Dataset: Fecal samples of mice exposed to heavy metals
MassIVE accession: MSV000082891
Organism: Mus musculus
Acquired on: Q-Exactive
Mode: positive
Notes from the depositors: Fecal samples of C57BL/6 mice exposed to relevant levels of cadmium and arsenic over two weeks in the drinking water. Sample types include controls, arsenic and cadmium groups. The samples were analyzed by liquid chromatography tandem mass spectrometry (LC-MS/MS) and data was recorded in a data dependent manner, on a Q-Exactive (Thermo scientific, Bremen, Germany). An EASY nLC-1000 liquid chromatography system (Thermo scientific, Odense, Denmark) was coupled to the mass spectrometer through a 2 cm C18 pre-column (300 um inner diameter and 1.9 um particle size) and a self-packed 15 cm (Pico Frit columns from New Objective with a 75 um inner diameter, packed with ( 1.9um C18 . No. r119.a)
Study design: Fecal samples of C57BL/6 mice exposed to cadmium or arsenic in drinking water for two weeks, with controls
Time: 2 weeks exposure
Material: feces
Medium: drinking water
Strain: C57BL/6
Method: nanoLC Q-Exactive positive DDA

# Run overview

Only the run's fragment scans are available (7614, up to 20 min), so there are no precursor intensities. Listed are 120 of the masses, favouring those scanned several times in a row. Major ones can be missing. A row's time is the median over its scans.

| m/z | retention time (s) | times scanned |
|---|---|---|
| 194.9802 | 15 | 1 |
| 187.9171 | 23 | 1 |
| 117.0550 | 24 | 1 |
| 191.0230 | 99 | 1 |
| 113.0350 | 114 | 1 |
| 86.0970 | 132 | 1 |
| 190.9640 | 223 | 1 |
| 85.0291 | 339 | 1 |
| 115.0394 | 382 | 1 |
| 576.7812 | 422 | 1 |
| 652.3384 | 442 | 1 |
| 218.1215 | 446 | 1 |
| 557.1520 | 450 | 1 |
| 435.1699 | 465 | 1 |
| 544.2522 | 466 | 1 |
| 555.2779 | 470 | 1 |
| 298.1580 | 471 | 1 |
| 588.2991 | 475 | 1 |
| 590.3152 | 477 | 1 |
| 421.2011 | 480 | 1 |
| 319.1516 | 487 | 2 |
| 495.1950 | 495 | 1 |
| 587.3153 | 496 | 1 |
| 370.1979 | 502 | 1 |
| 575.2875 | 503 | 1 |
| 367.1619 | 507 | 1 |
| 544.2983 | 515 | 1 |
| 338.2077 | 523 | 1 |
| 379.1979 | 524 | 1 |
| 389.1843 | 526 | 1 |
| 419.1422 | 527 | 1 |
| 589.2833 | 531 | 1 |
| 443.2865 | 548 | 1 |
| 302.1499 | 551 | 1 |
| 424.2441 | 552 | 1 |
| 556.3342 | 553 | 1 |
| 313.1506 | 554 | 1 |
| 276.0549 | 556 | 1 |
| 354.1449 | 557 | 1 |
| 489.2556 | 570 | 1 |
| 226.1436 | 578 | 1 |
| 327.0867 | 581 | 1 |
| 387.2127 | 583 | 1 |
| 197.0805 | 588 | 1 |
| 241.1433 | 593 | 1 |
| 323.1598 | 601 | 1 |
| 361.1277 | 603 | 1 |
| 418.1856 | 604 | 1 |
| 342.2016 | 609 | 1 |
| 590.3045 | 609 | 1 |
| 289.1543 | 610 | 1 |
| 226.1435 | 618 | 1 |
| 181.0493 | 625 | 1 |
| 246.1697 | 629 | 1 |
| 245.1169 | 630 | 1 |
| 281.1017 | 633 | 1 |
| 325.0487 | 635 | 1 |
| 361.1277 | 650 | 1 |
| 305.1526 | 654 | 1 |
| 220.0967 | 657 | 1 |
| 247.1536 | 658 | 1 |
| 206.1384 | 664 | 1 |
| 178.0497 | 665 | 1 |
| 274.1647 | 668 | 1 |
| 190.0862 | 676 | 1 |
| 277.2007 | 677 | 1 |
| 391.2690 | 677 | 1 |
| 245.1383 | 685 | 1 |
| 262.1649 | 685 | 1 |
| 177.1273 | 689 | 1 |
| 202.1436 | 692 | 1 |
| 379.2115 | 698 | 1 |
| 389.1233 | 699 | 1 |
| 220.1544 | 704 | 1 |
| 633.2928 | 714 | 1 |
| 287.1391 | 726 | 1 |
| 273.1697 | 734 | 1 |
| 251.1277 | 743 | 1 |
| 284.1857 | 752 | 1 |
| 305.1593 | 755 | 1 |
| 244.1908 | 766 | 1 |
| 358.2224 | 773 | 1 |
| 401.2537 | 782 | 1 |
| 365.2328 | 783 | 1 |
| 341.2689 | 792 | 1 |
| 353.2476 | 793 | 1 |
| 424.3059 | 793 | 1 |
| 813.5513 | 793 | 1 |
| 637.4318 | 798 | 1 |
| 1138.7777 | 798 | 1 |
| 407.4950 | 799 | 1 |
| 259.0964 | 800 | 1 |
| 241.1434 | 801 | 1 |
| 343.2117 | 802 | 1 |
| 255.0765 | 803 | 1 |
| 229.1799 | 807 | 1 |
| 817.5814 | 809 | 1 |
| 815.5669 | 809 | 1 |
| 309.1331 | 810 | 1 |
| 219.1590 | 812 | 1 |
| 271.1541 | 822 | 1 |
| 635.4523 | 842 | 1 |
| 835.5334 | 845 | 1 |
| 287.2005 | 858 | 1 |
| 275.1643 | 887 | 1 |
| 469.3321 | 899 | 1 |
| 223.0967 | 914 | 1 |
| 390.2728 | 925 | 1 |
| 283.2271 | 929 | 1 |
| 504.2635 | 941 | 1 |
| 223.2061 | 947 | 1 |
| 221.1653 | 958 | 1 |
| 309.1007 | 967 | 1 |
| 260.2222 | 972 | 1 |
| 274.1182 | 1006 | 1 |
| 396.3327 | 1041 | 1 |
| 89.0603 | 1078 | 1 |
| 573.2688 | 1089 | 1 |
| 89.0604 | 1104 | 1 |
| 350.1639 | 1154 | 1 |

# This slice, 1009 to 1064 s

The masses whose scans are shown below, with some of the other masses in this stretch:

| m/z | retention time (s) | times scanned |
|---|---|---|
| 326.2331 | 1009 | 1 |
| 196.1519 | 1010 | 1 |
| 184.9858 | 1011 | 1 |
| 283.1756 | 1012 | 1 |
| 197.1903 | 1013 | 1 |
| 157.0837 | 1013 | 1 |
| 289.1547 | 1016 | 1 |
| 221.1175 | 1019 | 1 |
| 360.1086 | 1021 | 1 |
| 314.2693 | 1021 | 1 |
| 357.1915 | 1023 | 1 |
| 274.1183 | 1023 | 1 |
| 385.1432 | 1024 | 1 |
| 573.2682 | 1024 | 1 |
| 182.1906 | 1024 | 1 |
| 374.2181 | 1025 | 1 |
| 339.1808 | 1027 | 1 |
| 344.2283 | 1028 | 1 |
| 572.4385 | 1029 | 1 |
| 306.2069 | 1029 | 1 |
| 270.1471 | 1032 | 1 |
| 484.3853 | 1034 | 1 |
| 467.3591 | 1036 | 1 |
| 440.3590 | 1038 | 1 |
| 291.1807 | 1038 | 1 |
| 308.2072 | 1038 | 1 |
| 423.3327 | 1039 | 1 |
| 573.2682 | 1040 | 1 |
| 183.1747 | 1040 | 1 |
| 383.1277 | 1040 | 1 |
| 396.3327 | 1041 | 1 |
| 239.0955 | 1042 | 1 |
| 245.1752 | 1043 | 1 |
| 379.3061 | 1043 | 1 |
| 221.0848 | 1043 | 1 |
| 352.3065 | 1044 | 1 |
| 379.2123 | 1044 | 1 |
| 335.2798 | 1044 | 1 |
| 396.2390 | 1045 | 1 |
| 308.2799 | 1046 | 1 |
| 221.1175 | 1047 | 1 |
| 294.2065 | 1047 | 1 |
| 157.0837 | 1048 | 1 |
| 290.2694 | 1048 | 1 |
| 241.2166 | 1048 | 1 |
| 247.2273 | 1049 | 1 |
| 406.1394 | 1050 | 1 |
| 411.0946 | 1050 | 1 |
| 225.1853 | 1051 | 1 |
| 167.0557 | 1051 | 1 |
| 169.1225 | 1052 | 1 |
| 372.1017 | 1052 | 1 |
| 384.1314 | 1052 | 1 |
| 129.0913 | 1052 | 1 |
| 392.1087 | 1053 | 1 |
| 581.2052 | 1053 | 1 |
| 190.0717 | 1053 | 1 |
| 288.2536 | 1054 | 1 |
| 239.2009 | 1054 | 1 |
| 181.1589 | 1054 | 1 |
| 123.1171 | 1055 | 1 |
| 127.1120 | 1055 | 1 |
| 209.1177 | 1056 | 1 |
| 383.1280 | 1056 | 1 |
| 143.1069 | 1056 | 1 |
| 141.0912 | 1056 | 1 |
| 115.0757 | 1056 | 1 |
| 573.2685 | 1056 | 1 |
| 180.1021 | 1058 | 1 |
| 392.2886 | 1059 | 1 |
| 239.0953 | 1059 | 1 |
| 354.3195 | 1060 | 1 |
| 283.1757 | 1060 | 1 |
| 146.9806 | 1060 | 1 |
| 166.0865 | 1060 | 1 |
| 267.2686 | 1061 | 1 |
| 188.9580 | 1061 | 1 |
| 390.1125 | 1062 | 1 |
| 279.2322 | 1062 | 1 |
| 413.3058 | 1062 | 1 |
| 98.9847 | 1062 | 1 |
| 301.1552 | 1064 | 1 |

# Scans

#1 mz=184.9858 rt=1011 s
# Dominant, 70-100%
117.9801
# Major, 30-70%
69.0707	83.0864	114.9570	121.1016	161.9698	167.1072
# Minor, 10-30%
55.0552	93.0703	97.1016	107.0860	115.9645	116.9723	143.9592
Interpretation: Unknown.

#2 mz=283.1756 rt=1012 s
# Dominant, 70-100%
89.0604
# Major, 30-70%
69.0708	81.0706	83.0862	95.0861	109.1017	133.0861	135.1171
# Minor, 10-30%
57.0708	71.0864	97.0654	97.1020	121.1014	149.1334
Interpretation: Likely Hexaethylene glycol, OCCOCCOCCOCCOCCOCCO (C12H26O7, [M+H]+). This scan alone may not settle the call. (p = 0.85).
Possible structures for C12H26O7 [M+H]+ (probability): 0.85 Hexaethylene glycol, OCCOCCOCCOCCOCCOCCO; 0.15 none of these

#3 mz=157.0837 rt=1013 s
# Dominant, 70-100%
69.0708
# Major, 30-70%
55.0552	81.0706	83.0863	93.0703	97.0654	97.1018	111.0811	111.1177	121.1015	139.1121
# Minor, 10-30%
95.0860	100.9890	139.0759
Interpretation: Likely formula C6H14O3 ([M+Na]+, ion C6H14NaO3+).

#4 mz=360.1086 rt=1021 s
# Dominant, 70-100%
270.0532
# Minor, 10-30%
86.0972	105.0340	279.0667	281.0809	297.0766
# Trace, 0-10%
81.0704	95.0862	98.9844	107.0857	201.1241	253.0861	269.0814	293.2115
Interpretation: Best ion formula, uncertain: C18H18NO7+. (p = 0.59)

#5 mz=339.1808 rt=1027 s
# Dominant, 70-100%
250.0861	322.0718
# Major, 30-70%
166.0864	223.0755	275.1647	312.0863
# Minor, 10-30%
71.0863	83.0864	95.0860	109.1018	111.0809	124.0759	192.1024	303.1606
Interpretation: Mass differences fit 2 H2O to 303.1606, CH2O2 + H2O to 275.1647. Small ions: 109.1018 C8H13+, 95.0860 C7H11+, 83.0864 C6H11+, 71.0863 C5H11+.

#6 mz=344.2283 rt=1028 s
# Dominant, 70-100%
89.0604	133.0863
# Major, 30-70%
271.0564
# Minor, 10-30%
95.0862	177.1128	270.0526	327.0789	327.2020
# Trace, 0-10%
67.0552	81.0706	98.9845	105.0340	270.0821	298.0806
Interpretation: Mass differences fit NH3 to 327.2020. Likely heptaethylene glycol, OCCOCCOCCOCCOCCOCCOCCO (C14H30O8, [M+NH4]+). (p = 0.89).
Possible structures for C14H30O8 [M+NH4]+ (probability): 0.89 heptaethylene glycol, OCCOCCOCCOCCOCCOCCOCCO; 0.11 none of these

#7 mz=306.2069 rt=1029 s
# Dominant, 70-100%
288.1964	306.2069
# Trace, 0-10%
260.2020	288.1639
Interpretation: The ion is C18H28NO3+. (p = 1.00)

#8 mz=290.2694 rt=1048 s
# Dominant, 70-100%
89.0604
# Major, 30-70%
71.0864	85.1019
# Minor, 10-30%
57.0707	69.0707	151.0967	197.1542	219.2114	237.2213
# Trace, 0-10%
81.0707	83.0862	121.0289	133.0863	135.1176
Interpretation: The ion is C16H36NO3+. (p = 0.97)

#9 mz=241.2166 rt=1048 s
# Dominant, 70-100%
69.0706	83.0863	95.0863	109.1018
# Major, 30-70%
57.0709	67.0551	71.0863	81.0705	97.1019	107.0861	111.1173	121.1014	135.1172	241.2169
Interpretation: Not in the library, but it fragments like FA 16:1 offset by -14.0157 = -CH2. Ion C15H29O2+, neutral C15H28O2. Most simply one CH2 fewer (demethylated form or lower homolog), position undetermined. The formula is firmer than the structure.

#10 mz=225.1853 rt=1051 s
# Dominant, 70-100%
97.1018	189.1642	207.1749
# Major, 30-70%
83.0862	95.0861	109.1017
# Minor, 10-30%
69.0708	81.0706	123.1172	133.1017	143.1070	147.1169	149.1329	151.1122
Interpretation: The ion is C14H25O2+. (p = 1.00)

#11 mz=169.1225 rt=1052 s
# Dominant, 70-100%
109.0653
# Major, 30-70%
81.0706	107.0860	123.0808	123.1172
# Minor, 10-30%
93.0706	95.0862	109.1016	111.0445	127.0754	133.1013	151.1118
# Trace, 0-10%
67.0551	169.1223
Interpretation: The ion is C10H17O2+. Possibly formed in the source. (p = 1.00)

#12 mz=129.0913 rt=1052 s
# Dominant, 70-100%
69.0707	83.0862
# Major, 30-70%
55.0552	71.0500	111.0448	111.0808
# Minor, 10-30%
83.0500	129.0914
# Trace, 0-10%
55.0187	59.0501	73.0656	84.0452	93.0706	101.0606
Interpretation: Assigned ions: 83.0862 C6H11+, 71.0500 C4H7O+, 69.0707 C5H9+, 55.0552 C4H7+. The ion is C7H13O2+. (p = 1.00)

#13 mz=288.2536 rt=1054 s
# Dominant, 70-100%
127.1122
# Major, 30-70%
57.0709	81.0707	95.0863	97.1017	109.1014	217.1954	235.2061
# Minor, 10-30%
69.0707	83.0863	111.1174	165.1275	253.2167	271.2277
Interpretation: Assigned ions: 217.1954 C16H25+, 127.1122 C8H15O+, 109.1014 C8H13+, 97.1017 C7H13+, 95.0863 C7H11+, 57.0709 C4H9+. Likely formula C16H30O3 ([M+NH4]+, ion C16H34NO3+). (p = 0.93)

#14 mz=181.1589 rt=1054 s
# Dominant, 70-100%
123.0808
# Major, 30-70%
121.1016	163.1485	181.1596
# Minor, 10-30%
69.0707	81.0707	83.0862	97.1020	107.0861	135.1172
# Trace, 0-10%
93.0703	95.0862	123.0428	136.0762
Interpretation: The ion is C12H21O+. (p = 1.00)

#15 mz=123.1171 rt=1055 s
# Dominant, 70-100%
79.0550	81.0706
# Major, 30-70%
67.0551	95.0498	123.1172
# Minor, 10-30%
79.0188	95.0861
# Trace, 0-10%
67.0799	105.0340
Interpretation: Assigned ions: 81.0706 C6H9+, 79.0550 C6H7+, 67.0551 C5H7+. The ion is C9H15+. (p = 1.00)

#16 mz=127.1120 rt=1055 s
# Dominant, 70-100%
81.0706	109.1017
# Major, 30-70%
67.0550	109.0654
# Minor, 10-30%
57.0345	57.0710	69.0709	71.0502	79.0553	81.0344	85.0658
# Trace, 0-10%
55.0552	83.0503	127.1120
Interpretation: Fragment formulas: 109.1017 C8H13+, 81.0706 C6H9+, 67.0550 C5H7+. Likely formula C8H14O ([M+H]+, ion C8H15O+). (p = 0.96)

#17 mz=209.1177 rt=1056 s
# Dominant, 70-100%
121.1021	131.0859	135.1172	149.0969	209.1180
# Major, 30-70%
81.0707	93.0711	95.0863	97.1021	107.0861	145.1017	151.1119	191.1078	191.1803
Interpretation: The ion is C12H17O3+. (p = 0.99)

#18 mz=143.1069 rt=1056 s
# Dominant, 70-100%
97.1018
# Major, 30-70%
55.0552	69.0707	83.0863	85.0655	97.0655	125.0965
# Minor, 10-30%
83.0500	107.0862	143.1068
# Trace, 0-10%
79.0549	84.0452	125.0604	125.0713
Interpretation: Likely formula C8H14O2 ([M+H]+, ion C8H15O2+). (p = 0.82)

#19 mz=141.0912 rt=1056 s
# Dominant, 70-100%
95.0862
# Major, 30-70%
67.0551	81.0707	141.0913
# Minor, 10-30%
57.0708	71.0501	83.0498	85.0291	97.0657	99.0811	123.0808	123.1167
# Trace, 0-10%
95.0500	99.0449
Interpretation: Likely formula C8H12O2 ([M+H]+, ion C8H13O2+). (p = 0.80)

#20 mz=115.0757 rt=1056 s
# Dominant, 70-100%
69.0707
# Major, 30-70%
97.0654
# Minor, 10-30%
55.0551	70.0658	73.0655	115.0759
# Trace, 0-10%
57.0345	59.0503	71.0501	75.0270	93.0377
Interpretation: Assigned product ions: 97.0654 C6H9O+, 69.0707 C5H9+. C6H11O2+ fits the precursor's mass; [M+H]+ of C6H10O2. Structure not assigned.

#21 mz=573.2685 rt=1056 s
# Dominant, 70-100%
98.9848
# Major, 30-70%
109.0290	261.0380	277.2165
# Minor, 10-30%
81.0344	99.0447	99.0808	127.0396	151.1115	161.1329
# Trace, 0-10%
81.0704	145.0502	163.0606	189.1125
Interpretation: Small ions: 161.1329 C12H17+, 127.0396 C6H7O3+, 109.0290 C6H5O2+, 99.0447 C5H7O2+, 81.0344 C5H5O+. Candidate ion formulas, none certain: C24H46O13P+, score 0.21.

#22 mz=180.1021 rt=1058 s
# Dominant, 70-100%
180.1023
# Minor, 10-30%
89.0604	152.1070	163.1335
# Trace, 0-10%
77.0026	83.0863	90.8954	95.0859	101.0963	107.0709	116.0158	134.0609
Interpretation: Mass differences fit CO to 152.1070, C2H6O to 134.0609. Likely formula C10H13NO2 ([M+H]+, ion C10H14NO2+). (p = 0.98)

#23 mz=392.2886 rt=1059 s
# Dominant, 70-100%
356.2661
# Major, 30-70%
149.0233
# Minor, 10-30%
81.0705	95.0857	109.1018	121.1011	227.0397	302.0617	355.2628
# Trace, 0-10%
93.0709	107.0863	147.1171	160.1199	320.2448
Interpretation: Likely formula C24H38O4 ([M+H]+, ion C24H39O4+). What was isolated is the M+1 isotope of that ion. (p = 0.79)

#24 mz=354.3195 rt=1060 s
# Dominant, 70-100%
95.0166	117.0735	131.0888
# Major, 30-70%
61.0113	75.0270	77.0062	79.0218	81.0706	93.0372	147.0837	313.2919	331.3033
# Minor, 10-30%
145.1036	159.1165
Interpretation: Small ions: 81.0706 C6H9+.

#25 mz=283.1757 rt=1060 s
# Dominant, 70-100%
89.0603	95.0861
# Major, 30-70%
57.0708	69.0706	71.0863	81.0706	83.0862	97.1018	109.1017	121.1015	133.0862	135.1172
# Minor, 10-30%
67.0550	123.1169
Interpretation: Likely formula C12H26O7 ([M+H]+, ion C12H27O7+). (p = 0.76).
Possible structures for C12H26O7 [M+H]+ (probability): 0.29 Hexaethylene glycol, OCCOCCOCCOCCOCCOCCO; 0.71 none of these

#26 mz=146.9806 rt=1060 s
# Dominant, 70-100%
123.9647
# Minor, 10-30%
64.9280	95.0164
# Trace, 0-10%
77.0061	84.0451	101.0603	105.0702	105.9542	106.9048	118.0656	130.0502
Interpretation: Likely inorganic or metal-containing ion. (p = 0.80)

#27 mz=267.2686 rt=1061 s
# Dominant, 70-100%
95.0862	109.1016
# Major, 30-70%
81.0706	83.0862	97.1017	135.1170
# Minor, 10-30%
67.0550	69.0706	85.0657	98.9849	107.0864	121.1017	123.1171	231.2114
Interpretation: Tentatively the lipid FOH 18:2 (C18H34O, [M+H]+). (p = 0.52)

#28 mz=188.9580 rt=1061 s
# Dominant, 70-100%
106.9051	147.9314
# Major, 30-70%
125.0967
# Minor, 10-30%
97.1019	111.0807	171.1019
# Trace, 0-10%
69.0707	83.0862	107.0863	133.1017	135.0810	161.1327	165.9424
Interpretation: Likely inorganic or metal-containing ion. (p = 0.80)

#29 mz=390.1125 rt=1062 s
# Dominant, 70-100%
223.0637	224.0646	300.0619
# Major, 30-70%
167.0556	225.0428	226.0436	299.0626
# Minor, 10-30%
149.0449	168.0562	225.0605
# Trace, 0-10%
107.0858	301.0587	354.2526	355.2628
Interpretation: Likely siloxane background ion. (p = 0.95)

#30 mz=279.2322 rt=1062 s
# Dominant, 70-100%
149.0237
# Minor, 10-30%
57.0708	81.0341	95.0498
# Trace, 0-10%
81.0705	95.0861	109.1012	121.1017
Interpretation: The ion is C18H31O2+. This scan alone may not settle the call. Some main peaks are unassigned, so the spectrum may be mixed.

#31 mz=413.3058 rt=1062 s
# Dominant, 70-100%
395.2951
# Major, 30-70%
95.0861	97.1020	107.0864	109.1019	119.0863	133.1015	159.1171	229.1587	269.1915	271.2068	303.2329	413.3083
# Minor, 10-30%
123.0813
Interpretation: Mass differences fit H2O to 395.2951. Small ions: 159.1171 C12H15+, 133.1015 C10H13+, 119.0863 C9H11+, 97.1020 C7H13+, 95.0861 C7H11+.

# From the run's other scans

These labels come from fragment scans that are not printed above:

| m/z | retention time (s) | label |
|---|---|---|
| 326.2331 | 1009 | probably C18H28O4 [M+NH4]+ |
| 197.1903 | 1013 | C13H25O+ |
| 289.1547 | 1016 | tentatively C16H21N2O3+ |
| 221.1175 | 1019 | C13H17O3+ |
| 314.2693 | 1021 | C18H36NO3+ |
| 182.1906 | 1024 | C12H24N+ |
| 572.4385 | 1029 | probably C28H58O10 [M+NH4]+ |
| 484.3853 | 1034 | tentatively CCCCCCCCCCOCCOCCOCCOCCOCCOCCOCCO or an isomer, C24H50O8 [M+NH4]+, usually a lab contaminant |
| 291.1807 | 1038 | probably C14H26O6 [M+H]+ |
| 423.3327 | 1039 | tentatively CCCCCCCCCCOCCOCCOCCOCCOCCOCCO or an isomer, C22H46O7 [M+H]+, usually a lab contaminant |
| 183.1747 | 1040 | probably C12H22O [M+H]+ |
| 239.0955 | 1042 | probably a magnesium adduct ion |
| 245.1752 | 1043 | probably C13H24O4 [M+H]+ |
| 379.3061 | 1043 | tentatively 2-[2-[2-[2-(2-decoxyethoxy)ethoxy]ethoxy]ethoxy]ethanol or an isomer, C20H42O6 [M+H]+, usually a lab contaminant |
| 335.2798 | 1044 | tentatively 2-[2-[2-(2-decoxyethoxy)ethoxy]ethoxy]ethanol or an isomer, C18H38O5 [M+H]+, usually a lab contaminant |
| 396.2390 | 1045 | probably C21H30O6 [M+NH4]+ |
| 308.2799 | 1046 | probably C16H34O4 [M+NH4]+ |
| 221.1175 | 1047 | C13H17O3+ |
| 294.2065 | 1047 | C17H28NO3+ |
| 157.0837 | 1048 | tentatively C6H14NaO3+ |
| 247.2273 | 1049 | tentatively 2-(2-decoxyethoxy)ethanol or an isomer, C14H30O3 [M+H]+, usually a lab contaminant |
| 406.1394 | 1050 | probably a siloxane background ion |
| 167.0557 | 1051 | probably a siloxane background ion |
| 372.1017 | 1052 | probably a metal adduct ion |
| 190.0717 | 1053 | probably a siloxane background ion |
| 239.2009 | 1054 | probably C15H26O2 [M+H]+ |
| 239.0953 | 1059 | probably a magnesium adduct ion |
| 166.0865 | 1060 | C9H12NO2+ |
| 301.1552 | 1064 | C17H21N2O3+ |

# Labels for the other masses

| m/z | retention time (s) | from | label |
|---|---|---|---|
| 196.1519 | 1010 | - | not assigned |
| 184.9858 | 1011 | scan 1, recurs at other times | not assigned (perhaps background, or a peak's tail) |
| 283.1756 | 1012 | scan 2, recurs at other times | likely Hexaethylene glycol, C12H26O7 [M+H]+, usually a lab contaminant (perhaps background, or a peak's tail) |
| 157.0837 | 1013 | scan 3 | probably C6H14O3 [M+Na]+ |
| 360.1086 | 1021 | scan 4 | tentatively C18H18NO7+ |
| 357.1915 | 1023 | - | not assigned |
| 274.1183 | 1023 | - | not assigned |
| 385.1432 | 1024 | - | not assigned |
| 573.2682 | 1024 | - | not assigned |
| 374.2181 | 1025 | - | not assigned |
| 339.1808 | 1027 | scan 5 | not assigned |
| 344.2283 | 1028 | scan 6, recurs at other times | likely heptaethylene glycol, C14H30O8 [M+NH4]+, usually a lab contaminant (perhaps background, or a peak's tail) |
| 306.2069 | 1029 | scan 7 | C18H28NO3+ |
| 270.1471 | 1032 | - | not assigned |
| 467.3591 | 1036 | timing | probably [M+H]+ of the molecule that gives 484.3853 (tentatively CCCCCCCCCCOCCOCCOCCOCCOCCOCCOCCO or an isomer), usually a lab contaminant |
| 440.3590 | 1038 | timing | probably [M+NH4]+ of the molecule that gives 423.3327 (tentatively CCCCCCCCCCOCCOCCOCCOCCOCCOCCO or an isomer), usually a lab contaminant |
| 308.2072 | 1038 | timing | probably [M+NH4]+ of the molecule that gives 291.1807 (C14H26O6) |
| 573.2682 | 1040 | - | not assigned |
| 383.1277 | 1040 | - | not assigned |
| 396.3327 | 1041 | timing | probably [M+NH4]+ of the molecule that gives 379.3061 (C20H42O6), usually a lab contaminant |
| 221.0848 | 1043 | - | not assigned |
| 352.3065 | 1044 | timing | probably [M+NH4]+ of the molecule that gives 335.2798 (C18H38O5), usually a lab contaminant |
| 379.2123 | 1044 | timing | probably [M+H]+ of the molecule that gives 396.2390 (C21H30O6) |
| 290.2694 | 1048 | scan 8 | C16H36NO3+ |
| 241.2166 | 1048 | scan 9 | C15H29O2+ |
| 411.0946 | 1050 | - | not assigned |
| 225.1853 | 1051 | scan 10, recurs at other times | C14H25O2+ (perhaps background, or a peak's tail) |
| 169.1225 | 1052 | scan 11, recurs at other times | C10H17O2+ (perhaps background, or a peak's tail) |
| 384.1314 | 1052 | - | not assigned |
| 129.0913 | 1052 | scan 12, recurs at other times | C7H13O2+ (perhaps background, or a peak's tail) |
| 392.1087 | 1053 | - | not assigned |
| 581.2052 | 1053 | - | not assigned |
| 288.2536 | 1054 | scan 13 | probably C16H30O3 [M+NH4]+ |
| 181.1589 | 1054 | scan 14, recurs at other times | C12H21O+ (perhaps background, or a peak's tail) |
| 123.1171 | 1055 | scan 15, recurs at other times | C9H15+ (perhaps background, or a peak's tail) |
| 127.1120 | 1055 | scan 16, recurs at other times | probably C8H14O [M+H]+ (perhaps background, or a peak's tail) |
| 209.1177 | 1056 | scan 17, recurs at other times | C12H17O3+ (perhaps background, or a peak's tail) |
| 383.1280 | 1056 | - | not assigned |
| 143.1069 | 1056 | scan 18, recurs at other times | probably C8H14O2 [M+H]+ (perhaps background, or a peak's tail) |
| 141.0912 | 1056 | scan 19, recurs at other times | probably C8H12O2 [M+H]+ (perhaps background, or a peak's tail) |
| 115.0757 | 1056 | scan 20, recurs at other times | probably C6H10O2 [M+H]+ (perhaps background, or a peak's tail) |
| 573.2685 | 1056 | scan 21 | not assigned |
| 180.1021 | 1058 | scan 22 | probably C10H13NO2 [M+H]+ |
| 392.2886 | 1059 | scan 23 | perhaps an isotope peak of C24H39O4+ |
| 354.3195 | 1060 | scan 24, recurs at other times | not assigned (perhaps background, or a peak's tail) |
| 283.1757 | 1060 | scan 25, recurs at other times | probably C12H26O7 [M+H]+ (perhaps background, or a peak's tail) |
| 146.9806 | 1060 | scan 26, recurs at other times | probably an inorganic or metal-containing ion (perhaps background, or a peak's tail) |
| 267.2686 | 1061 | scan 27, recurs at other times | tentatively FOH 18:2, C18H34O [M+H]+ (perhaps background, or a peak's tail) |
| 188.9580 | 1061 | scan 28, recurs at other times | probably an inorganic or metal-containing ion (perhaps background, or a peak's tail) |
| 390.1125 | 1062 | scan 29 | probably a siloxane background ion |
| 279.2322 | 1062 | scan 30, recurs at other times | probably C18H31O2+ (the spectrum may be mixed) (perhaps background, or a peak's tail) |
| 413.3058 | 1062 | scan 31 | not assigned |
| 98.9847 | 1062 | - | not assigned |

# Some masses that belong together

- At 1034 s, 2 masses probably come from one molecule, tentatively CCCCCCCCCCOCCOCCOCCOCCOCCOCCOCCO or an isomer (C24H50O8), usually a lab contaminant: 484.3853 [M+NH4]+ and 467.3591 [M+H]+.
- At 1038 s, 2 masses probably come from one molecule, C14H26O6: 291.1807 [M+H]+ and 308.2072 [M+NH4]+.
- At 1039 s, 2 masses probably come from one molecule, tentatively CCCCCCCCCCOCCOCCOCCOCCOCCOCCO or an isomer (C22H46O7), usually a lab contaminant: 423.3327 [M+H]+ and 440.3590 [M+NH4]+.
- At 1043 s, 2 masses probably come from one molecule, tentatively 2-[2-[2-[2-(2-decoxyethoxy)ethoxy]ethoxy]ethoxy]ethanol or an isomer (C20H42O6), usually a lab contaminant: 379.3061 [M+H]+ and 396.3327 [M+NH4]+.
- At 1044 s, 2 masses probably come from one molecule, tentatively 2-[2-[2-(2-decoxyethoxy)ethoxy]ethoxy]ethanol or an isomer (C18H38O5), usually a lab contaminant: 335.2798 [M+H]+ and 352.3065 [M+NH4]+.
- At 1045 s, 2 masses probably come from one molecule, C21H30O6: 396.2390 [M+NH4]+ and 379.2123 [M+H]+.